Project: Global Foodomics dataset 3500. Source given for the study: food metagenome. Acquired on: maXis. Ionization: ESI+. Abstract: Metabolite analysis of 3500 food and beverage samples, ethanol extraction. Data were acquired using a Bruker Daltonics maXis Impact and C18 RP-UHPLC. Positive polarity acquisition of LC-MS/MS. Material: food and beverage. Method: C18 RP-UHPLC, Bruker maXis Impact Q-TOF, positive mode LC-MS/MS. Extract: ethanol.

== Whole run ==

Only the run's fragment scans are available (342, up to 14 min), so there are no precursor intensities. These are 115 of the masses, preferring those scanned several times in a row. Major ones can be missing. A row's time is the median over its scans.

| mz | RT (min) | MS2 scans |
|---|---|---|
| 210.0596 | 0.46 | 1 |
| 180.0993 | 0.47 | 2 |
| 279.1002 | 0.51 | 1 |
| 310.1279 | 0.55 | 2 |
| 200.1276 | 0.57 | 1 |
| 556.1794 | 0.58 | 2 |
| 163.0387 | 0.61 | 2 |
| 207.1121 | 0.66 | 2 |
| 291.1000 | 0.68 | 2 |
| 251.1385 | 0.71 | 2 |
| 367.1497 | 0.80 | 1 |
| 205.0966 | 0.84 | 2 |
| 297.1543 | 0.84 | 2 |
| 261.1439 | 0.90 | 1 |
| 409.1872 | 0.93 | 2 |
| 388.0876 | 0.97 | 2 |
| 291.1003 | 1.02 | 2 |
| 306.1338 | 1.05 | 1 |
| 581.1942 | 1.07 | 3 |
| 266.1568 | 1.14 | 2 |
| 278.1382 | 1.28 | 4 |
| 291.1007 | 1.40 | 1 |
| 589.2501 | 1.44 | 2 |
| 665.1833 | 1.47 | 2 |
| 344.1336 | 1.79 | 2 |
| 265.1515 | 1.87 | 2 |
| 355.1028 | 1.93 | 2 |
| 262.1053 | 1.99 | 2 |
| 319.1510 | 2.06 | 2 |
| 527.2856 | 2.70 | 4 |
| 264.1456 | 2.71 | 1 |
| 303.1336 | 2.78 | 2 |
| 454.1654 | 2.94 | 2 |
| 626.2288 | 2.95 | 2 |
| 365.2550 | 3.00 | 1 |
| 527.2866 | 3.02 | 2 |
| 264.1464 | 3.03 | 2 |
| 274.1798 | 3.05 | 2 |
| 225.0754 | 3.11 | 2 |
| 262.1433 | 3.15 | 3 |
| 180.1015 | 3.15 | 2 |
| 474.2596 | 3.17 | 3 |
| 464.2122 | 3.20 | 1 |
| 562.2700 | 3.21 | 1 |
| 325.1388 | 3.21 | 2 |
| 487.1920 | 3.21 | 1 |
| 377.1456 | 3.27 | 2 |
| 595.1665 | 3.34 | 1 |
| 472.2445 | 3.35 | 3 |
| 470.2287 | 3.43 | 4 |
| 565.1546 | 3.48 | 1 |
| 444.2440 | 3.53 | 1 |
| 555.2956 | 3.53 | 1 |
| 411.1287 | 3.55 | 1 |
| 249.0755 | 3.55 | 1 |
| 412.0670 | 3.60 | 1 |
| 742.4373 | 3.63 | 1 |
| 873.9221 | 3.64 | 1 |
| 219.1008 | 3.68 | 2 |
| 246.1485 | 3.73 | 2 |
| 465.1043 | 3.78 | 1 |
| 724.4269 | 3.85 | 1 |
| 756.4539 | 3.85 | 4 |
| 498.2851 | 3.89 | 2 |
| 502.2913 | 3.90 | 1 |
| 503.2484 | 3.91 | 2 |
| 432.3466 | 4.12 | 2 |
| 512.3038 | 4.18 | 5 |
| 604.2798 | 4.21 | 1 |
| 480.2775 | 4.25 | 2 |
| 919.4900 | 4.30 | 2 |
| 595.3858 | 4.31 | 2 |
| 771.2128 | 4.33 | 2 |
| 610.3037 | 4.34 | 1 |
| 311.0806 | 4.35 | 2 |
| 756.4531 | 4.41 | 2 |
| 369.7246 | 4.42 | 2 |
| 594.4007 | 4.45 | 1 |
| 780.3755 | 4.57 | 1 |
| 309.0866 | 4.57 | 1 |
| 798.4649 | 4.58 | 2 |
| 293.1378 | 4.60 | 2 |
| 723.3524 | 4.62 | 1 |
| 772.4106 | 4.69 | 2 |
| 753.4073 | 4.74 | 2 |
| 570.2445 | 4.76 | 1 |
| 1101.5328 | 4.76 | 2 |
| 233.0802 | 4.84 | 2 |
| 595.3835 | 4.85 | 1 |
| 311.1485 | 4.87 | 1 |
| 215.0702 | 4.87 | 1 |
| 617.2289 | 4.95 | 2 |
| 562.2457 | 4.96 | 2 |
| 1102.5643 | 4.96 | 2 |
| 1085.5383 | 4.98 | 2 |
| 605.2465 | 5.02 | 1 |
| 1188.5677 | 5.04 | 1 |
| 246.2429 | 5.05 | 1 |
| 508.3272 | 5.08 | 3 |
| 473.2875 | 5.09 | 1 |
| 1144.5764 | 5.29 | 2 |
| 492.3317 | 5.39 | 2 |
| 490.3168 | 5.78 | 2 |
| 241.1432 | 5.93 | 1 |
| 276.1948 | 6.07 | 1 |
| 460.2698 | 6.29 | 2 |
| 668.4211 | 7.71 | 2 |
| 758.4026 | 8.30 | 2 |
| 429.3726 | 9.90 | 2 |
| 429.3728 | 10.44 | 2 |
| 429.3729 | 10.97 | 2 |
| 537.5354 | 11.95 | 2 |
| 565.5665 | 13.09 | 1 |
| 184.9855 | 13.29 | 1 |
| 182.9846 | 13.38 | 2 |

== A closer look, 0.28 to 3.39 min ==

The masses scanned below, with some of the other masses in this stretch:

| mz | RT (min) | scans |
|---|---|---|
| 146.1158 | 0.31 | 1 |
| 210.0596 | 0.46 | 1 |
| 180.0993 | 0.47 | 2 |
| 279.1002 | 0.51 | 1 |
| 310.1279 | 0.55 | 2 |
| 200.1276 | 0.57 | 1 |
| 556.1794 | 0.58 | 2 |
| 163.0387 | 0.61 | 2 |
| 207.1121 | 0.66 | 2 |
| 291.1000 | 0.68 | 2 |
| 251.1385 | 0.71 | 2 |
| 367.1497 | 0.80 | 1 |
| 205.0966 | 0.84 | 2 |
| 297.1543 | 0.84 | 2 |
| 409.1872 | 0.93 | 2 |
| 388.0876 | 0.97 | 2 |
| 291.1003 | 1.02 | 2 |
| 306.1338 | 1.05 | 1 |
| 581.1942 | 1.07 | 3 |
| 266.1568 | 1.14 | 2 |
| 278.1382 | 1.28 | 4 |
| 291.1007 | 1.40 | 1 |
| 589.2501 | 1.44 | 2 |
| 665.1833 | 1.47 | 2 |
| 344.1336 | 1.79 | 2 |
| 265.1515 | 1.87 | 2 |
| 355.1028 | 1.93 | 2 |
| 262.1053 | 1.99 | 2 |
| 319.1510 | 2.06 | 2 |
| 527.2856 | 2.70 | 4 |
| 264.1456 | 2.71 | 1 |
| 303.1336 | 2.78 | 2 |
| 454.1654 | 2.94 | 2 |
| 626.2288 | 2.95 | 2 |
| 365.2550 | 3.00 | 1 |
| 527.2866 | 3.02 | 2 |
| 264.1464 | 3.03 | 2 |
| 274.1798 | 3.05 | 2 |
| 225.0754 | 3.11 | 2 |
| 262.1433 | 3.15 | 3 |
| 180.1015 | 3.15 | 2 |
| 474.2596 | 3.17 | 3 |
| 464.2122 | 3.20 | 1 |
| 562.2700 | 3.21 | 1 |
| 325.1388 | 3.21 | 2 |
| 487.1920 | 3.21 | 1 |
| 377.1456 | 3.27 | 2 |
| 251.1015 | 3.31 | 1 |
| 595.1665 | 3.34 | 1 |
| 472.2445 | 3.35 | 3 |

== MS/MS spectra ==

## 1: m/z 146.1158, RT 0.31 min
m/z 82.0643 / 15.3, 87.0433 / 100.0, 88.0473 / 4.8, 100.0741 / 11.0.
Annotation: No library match. Formula: undetermined. Precursor loses C2H6O to 100.0741, C3H9N to 87.0433. Small ions: 87.0433 C4H7O2+.

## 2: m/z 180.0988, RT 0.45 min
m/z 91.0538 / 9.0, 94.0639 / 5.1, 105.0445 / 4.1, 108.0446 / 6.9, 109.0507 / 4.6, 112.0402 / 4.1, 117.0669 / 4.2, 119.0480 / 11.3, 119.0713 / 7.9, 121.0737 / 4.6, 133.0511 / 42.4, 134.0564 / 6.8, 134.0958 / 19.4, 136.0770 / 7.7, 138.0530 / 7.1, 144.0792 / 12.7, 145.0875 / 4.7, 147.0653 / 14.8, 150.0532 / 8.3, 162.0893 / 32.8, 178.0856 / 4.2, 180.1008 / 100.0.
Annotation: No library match. Formula: undetermined. Small ions: 108.0446 C6H6NO+, 105.0445 C6H5N2+, 94.0639 C6H8N+.

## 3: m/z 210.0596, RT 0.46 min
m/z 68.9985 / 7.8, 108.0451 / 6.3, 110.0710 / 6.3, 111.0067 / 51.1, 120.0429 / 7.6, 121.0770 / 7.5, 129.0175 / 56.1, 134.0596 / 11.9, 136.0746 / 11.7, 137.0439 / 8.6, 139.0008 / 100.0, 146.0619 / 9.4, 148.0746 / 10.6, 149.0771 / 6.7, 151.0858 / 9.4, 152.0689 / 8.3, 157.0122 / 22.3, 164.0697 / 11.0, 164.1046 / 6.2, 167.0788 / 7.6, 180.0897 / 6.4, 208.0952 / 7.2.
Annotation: Best ion formula, uncertain: C6H12NO7+. Some main peaks are unassigned, so the spectrum may be mixed.

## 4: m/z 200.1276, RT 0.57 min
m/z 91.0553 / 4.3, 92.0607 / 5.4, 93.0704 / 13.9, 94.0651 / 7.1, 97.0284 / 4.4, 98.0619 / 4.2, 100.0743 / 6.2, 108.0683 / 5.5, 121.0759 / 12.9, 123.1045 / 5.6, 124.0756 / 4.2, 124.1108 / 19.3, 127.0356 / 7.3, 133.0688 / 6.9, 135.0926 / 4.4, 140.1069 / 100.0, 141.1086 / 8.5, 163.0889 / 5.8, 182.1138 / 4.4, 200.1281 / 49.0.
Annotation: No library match. Formula candidates: C10H18NO3+ 0.92. If right, neutral C10H17NO3, [M+H]+. Assuming C10H18NO3+: assigned ions: 140.1069 C8H14NO+, 124.1108 C8H14N+, 124.0756 C7H10NO+, 97.0284 C5H5O2+, 94.0651 C6H8N+, 93.0704 C7H9+. Precursor loses C2H4O2 to 140.1069.

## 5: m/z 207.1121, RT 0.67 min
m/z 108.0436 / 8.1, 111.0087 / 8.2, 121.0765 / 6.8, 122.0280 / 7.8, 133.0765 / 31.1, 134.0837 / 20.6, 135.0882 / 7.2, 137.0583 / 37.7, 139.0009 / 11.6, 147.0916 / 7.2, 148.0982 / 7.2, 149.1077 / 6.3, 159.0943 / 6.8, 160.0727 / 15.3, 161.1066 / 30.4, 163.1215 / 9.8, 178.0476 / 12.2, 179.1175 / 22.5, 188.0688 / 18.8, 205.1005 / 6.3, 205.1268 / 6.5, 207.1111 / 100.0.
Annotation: Composition C11H15N2O2+; not identified further.
Annotated peaks: 207.1111: precursor | 179.1175: C10H15N2O+ (CO lost) | 163.1215: C10H15N2+ (CO2 lost) | 161.1066: C10H13N2+ (CH2O2 lost) | 149.1077: C9H13N2+ (C2H2O2 lost) | 148.0982: C9H12N2+• | 147.0916: C9H11N2+ (C2H4O2 lost) | 137.0583: C8H9O2+ (C3H6N2 lost) | 134.0837: C8H10N2+• | 133.0765: C8H9N2+ (C3H6O2 lost) | 121.0765: C7H9N2+ (C4H6O2 lost) | 108.0436: C6H6NO+ (C5H9NO lost)

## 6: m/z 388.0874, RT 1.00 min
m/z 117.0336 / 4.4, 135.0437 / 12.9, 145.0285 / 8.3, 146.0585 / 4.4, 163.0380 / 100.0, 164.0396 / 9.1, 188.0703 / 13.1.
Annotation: Likely formula C15H17NO11 ([M+H]+, ion C15H18NO11+).
Annotated peaks: 188.0703: C11H10NO2+ | 163.0380: C9H7O3+ | 146.0585: C9H8NO+ | 145.0285: C9H5O2+ | 135.0437: C8H7O2+ | 117.0336: C8H5O+
Chance of each structure: O=C(C=Cc1ccc(O)c(O)c1)OC(C(=O)O)C(O)C(O)C(O)C(=O)NO as [M+H]+ (in silico) 0.07 | 2-O-Caffeoylhydroxycitric acid, O=C(O)CC(O)(C(=O)O)C(OC(=O)C=Cc1ccc(O)c(O)c1)C(=O)O as [M+NH4]+ 0.05 | none of these 0.88

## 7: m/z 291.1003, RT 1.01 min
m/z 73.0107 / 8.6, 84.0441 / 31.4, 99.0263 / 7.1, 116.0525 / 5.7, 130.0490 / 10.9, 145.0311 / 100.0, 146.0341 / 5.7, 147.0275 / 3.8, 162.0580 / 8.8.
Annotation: Composition C11H19N2O5S+; not identified further. Class: Carboxylic acids and derivatives.
Annotated peaks: 162.0580: C6H12NO2S+ | 145.0311: C6H9O2S+ | 130.0490: C5H8NO3+ | 116.0525: C5H10NS+ | 99.0263: C5H7S+ | 84.0441: C4H6NO+ | 73.0107: C3H5S+

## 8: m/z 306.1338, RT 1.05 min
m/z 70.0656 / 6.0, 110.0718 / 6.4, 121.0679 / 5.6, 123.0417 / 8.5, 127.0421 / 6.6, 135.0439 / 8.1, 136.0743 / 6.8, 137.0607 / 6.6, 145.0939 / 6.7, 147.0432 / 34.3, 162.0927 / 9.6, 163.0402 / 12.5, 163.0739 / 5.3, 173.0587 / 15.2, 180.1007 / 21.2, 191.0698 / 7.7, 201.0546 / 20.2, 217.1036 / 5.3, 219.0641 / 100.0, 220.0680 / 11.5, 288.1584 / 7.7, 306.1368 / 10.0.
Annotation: Composition C16H20NO5+; not identified further.
Annotated peaks: 219.0641: C12H11O4+ (C4H9NO lost) | 201.0546: C12H9O3+ | 191.0698: C11H11O3+ | 180.1007: C10H14NO2+ | 173.0587: C11H9O2+ | 163.0739: C10H11O2+ | 147.0432: C9H7O2+ | 136.0743: C8H10NO+ | 135.0439: C8H7O2+ | 70.0656: C4H8N+

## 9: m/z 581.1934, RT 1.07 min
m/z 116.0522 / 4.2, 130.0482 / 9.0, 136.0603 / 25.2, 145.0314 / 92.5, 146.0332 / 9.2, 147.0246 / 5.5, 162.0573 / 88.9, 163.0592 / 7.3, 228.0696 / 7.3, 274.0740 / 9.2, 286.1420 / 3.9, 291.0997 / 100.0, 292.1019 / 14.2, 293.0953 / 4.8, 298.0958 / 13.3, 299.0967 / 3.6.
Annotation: Composition C22H37N4O10S2+; not identified further.
Annotated peaks: 274.0740: C11H16NO5S+ | 228.0696: C6H14NO8+ | 162.0573: C6H12NO2S+ | 145.0314: C6H9O2S+ | 136.0603: C4H10NO4+ | 116.0522: C5H10NS+

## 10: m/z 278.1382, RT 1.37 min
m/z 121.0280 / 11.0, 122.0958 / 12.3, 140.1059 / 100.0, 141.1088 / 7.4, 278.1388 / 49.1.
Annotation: Likely formula C15H19NO4 ([M+H]+, ion C15H20NO4+).
Annotated peaks: 278.1388: precursor | 140.1059: C8H14NO+ | 122.0958: C8H12N+ | 121.0280: C7H5O2+

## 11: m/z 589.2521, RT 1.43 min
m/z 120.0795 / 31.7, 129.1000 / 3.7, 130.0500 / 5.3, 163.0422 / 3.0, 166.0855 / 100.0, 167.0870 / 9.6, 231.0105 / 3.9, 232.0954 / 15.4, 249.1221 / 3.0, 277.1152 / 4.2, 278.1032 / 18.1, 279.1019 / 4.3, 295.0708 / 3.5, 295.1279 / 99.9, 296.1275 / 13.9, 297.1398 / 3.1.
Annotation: Composition C28H37N4O10+; not identified further.
Annotated peaks: 296.1275: C18H18NO3+ | 295.1279: C14H19N2O5+ | 279.1019: C18H15O3+ | 278.1032: C17H14N2O2+• | 232.0954: C13H14NO3+ | 166.0855: C9H12NO2+ | 130.0500: C5H8NO3+ | 120.0795: C8H10N+

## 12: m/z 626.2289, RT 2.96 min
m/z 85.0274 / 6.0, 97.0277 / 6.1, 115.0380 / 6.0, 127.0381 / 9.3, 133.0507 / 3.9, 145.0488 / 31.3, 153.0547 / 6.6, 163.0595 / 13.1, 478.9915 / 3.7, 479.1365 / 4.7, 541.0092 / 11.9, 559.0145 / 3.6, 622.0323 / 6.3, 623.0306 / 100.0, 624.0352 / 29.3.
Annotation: Likely formula C25H36O17 ([M+NH4]+, ion C25H40NO17+). Some main peaks are unassigned, so the spectrum may be mixed.

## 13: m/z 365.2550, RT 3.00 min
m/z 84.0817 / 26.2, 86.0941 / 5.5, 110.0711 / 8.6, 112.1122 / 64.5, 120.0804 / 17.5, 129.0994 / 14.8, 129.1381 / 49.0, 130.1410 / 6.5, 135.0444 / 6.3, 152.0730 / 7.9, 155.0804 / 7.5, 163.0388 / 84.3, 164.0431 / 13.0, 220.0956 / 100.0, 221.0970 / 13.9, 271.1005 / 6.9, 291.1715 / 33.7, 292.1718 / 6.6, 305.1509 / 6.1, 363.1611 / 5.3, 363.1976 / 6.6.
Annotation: Likely formula C19H32N4O3 ([M+H]+, ion C19H33N4O3+).
Annotated peaks: 220.0956: C12H14NO3+ | 163.0388: C9H7O3+ | 155.0804: C7H11N2O2+ | 135.0444: C8H7O2+ | 129.1381: C7H17N2+ | 120.0804: C8H10N+ | 112.1122: C7H14N+ | 110.0711: C5H8N3+
Chance of each structure for C19H32N4O3 [M+H]+: COC(=O)c1ccc(C(=O)NCCCNCCCCNCCCN)cc1 0.21 | NCCCNCCCCNCCCNC(=O)C=Cc1ccc(O)c(O)c1 (in silico) 0.15 | none of these 0.64

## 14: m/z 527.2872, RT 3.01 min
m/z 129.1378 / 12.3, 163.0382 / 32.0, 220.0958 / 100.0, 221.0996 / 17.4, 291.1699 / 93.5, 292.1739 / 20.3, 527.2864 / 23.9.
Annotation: [M+H]+ of C28H38N4O6; best candidate, uncertain: O=C(C=Cc1ccc(O)c(O)c1)NCCCNCCCCNCCCNC(=O)C=Cc1ccc(O)c(O)c1. Class: Cinnamic acids and derivatives.
Annotated peaks: 527.2864: precursor | 291.1699: C16H23N2O3+ | 220.0958: C12H14NO3+ | 163.0382: C9H7O3+ | 129.1378: C7H17N2+
Chance of each structure for C28H38N4O6 [M+H]+: O=C(C=Cc1ccc(O)c(O)c1)NCCCNCCCCNCCCNC(=O)C=Cc1ccc(O)c(O)c1 0.64 | NCCCNCCCCN(CCCNC(=O)C=Cc1ccc(O)c(O)c1)C(=O)C=Cc1ccc(O)c(O)c1 0.04 | NCCCN(CCCCN(CCCN)C(=O)C=Cc1ccc(O)c(O)c1)C(=O)C=Cc1ccc(O)c(O)c1 0.04 | none of these 0.28

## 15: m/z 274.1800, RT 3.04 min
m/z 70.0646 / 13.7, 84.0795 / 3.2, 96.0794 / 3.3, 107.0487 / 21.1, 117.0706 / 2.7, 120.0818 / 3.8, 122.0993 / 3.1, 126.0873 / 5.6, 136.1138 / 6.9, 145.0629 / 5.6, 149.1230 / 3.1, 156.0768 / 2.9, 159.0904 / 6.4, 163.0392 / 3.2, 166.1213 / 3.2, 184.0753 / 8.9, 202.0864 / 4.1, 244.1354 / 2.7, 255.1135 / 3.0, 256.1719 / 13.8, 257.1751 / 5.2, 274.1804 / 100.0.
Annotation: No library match. Formula: undetermined. Small ions: 84.0795 C5H10N+, 70.0646 C4H8N+. Possible markers: 84.0795 (lysine or pipecolate immonium), 70.0646 (proline immonium).

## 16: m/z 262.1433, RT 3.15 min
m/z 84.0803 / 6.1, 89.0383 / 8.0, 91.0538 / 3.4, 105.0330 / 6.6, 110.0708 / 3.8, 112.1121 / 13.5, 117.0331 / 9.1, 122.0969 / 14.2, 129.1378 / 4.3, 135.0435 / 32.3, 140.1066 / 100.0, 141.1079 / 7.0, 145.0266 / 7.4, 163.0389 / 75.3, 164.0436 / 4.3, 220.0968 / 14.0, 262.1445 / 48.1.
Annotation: Composition C15H20NO3+; not identified further.
Annotated peaks: 262.1445: precursor | 220.0968: C12H14NO3+ (C3H6 lost) | 163.0389: C9H7O3+ (C6H13N lost) | 140.1066: C8H14NO+ | 135.0435: C8H7O2+ | 122.0969: C8H12N+ | 117.0331: C8H5O+ | 112.1121: C7H14N+ | 105.0330: C7H5O+ | 89.0383: C7H5+ | 84.0803: C5H10N+

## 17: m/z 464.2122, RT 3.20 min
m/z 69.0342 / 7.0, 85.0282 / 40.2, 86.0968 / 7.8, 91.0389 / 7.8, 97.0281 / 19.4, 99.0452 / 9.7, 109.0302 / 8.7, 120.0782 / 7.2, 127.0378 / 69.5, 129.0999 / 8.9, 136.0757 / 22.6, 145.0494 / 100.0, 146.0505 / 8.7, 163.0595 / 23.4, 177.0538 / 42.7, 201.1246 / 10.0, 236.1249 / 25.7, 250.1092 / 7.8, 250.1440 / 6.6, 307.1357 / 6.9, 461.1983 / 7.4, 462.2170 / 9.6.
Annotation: Composition C20H34NO11+; not identified further.
Annotated peaks: 250.1440: C14H20NO3+ | 177.0538: C10H9O3+ | 163.0595: C6H11O5+ | 145.0494: C6H9O4+ | 127.0378: C6H7O3+ | 97.0281: C5H5O2+ | 91.0389: C3H7O3+ | 85.0282: C4H5O2+ | 69.0342: C4H5O+

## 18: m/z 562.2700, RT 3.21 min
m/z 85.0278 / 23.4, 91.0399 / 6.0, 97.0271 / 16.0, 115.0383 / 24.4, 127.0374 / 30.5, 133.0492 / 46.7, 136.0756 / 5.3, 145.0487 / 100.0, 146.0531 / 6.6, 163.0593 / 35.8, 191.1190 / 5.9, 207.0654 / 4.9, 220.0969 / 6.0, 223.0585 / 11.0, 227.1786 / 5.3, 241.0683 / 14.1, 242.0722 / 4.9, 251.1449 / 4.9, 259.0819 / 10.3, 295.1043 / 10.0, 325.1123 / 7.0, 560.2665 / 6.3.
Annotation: Likely formula C22H40O15 ([M+NH4]+, ion C22H44NO15+).
Annotated peaks: 325.1123: C12H21O10+ | 259.0819: C14H13NO4+• | 241.0683: C11H13O6+ | 227.1786: C17H23+ | 223.0585: C11H11O5+ | 220.0969: C12H14NO3+ | 207.0654: C11H11O4+ | 163.0593: C6H11O5+ | 145.0487: C6H9O4+ | 133.0492: C5H9O4+ | 115.0383: C5H7O3+ | 97.0271: C5H5O2+ | 85.0278: C4H5O2+

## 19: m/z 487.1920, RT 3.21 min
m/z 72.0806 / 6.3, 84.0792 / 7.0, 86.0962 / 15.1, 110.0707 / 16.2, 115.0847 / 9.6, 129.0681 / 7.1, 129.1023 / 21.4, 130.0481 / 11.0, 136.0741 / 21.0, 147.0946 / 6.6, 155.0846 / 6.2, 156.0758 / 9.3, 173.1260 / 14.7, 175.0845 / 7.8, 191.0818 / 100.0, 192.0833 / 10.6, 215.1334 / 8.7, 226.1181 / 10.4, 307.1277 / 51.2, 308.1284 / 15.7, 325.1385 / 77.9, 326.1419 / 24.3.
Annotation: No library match. Formula: undetermined. Precursor loses C6H10O5 to 325.1385, C6H12O6 to 307.1277. Small ions: 156.0758 C6H10N3O2+, 155.0846 C12H11+, 129.1023 C6H13N2O+, 110.0707 C5H8N3+, 86.0962 C5H12N+, 72.0806 C4H10N+. Possible markers: 110.0707 (histidine immonium), 86.0962 (leucine or isoleucine immonium).

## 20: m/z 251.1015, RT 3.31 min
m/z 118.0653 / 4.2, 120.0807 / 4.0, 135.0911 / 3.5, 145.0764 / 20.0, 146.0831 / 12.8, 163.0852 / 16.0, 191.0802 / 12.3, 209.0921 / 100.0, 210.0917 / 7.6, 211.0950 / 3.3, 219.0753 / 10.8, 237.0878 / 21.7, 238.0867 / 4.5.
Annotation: Likely formula C12H14N2O4 ([M+H]+, ion C12H15N2O4+).
Annotated peaks: 219.0753: C11H11N2O3+ (CH4O lost) | 209.0921: C10H13N2O3+ (C2H2O lost) | 191.0802: C10H11N2O2+ (C2H4O2 lost) | 163.0852: C9H11N2O+ (C3H4O3 lost) | 146.0831: C9H10N2+• | 145.0764: C9H9N2+ | 118.0653: C8H8N+
Chance of each structure for C12H14N2O4 [M+H]+: COC(=O)c1cc(N2CCCC2C(=O)O)ccn1 0.17 | COC(=O)c1ccc(N2CCCC2C(=O)O)cn1 (in silico) 0.13 | none of these 0.70

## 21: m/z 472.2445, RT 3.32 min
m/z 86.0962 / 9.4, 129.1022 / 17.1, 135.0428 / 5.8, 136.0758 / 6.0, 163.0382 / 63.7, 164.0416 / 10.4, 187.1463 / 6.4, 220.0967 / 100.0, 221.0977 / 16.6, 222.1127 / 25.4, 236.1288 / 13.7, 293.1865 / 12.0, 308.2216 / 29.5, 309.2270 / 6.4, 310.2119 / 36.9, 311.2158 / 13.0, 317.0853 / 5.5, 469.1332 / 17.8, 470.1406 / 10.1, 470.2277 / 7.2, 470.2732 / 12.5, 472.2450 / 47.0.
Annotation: [M+H]+ of C25H33N3O6; best candidate, uncertain: O=C(C=Cc1ccc(O)c(O)c1)NCCCNCCCCNC(=O)CCc1ccc(O)c(O)c1. Class: Phenols.
Annotated peaks: 472.2450: precursor | 310.2119: C16H28N3O3+ | 308.2216: C18H30NO3+ | 293.1865: C16H25N2O3+ | 236.1288: C16H16N2+• | 222.1127: C12H16NO3+ | 220.0967: C12H14NO3+ | 187.1463: C14H19+ | 163.0382: C9H7O3+ | 136.0758: C8H10NO+ | 135.0428: C8H7O2+ | 129.1022: C6H13N2O+ | 86.0962: C5H12N+
Chance of each structure for C25H33N3O6 [M+H]+: O=C(C=Cc1ccc(O)c(O)c1)NCCCNCCCCNC(=O)CCc1ccc(O)c(O)c1 0.59 | none of these 0.41

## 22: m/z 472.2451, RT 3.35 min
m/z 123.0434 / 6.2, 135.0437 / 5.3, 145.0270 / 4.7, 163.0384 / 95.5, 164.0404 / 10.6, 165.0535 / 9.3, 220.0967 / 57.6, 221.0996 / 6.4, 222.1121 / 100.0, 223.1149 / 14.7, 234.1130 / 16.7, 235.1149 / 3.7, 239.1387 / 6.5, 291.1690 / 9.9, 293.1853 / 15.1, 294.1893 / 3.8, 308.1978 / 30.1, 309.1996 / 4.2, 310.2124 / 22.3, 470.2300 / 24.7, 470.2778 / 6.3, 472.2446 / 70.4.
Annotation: [M+H]+ of C25H33N3O6; best candidate, uncertain: O=C(C=Cc1ccc(O)c(O)c1)NCCCCNCCCNC(=O)CCc1ccc(O)c(O)c1.
Annotated peaks: 472.2446: precursor | 310.2124: C16H28N3O3+ | 308.1978: C18H28O4+• | 293.1853: C16H25N2O3+ | 291.1690: C16H23N2O3+ | 239.1387: C12H19N2O3+ | 234.1130: C16H14N2+• | 222.1121: C12H16NO3+ | 220.0967: C12H14NO3+ | 165.0535: C9H9O3+ | 163.0384: C9H7O3+ | 145.0270: C9H5O2+ | 135.0437: C8H7O2+ | 123.0434: C7H7O2+
Chance of each structure for C25H33N3O6 [M+H]+: O=C(C=Cc1ccc(O)c(O)c1)NCCCCNCCCNC(=O)CCc1ccc(O)c(O)c1 0.67 | none of these 0.33

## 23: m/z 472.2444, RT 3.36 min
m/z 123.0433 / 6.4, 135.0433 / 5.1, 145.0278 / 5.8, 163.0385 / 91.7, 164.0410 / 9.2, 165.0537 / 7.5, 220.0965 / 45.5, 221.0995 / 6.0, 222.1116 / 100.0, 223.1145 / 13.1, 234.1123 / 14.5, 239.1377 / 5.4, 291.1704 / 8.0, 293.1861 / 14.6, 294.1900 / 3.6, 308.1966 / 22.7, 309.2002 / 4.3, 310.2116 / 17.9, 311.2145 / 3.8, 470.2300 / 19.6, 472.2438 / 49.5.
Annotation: [M+H]+ of C25H33N3O6; best candidate, uncertain: O=C(C=Cc1ccc(O)c(O)c1)NCCCCNCCCNC(=O)CCc1ccc(O)c(O)c1.
Annotated peaks: 472.2438: precursor | 310.2116: C16H28N3O3+ | 308.1966: C16H26N3O3+ | 293.1861: C16H25N2O3+ | 291.1704: C16H23N2O3+ | 239.1377: C12H19N2O3+ | 234.1123: C13H16NO3+ | 222.1116: C12H16NO3+ | 220.0965: C12H14NO3+ | 165.0537: C9H9O3+ | 163.0385: C9H7O3+ | 145.0278: C9H5O2+ | 135.0433: C8H7O2+ | 123.0433: C7H7O2+
Chance of each structure for C25H33N3O6 [M+H]+: O=C(C=Cc1ccc(O)c(O)c1)NCCCCNCCCNC(=O)CCc1ccc(O)c(O)c1 0.67 | none of these 0.33

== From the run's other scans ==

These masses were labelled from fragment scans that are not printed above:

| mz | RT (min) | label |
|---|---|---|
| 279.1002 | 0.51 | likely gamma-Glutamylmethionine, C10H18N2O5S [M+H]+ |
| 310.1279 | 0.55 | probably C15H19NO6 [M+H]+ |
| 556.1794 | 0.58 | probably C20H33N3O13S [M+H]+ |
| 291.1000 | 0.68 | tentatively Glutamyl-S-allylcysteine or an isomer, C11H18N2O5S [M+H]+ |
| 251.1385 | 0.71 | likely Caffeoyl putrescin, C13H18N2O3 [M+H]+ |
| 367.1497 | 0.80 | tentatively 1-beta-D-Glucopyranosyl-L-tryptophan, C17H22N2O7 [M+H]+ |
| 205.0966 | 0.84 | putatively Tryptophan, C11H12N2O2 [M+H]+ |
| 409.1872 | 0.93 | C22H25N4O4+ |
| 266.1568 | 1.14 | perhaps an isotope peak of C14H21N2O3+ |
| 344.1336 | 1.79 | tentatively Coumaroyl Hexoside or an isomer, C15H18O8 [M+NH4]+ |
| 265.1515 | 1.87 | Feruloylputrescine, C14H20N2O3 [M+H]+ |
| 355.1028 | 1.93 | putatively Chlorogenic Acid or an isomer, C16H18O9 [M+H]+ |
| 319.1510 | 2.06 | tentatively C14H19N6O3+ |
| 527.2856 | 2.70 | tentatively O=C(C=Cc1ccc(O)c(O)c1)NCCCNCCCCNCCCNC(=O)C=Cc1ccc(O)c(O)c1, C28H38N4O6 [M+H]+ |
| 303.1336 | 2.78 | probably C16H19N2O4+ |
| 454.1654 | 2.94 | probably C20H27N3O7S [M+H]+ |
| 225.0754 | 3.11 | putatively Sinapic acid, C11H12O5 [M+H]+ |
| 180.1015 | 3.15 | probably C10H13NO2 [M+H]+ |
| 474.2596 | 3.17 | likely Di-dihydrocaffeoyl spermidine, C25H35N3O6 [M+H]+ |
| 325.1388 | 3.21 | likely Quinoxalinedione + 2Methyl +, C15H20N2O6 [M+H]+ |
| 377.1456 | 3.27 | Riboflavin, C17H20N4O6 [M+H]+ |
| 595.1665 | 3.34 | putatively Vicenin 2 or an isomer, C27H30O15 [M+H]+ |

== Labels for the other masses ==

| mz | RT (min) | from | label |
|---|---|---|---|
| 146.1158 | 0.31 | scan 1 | not assigned |
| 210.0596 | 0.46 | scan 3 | tentatively C6H12NO7+ (the spectrum may be mixed) |
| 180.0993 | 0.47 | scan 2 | not assigned |
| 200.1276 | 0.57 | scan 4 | not assigned |
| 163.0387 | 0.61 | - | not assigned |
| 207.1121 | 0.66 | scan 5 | C11H15N2O2+ |
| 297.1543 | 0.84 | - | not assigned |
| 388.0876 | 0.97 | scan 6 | probably C15H17NO11 [M+H]+ |
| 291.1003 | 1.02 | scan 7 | C11H19N2O5S+ |
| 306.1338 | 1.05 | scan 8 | C16H20NO5+ |
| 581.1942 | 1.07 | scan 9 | C22H37N4O10S2+ |
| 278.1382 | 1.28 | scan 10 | probably C15H19NO4 [M+H]+ |
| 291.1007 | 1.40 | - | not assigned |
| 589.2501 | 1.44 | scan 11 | C28H37N4O10+ |
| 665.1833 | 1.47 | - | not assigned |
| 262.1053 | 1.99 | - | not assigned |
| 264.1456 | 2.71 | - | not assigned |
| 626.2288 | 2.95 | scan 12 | probably C25H36O17 [M+NH4]+ (the spectrum may be mixed) |
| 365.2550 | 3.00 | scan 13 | probably C19H32N4O3 [M+H]+ |
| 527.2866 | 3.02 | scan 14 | tentatively O=C(C=Cc1ccc(O)c(O)c1)NCCCNCCCCNCCCNC(=O)C=Cc1ccc(O)c(O)c1, C28H38N4O6 [M+H]+ |
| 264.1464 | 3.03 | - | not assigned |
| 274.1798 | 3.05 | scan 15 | not assigned |
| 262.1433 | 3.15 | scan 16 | C15H20NO3+ |
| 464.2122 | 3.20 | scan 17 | C20H34NO11+ |
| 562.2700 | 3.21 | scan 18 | probably C22H40O15 [M+NH4]+ |
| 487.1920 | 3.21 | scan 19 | not assigned |
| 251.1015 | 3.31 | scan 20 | probably C12H14N2O4 [M+H]+ |
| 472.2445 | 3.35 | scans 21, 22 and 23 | tentatively O=C(C=Cc1ccc(O)c(O)c1)NCCCNCCCCNC(=O)CCc1ccc(O)c(O)c1, C25H33N3O6 [M+H]+ |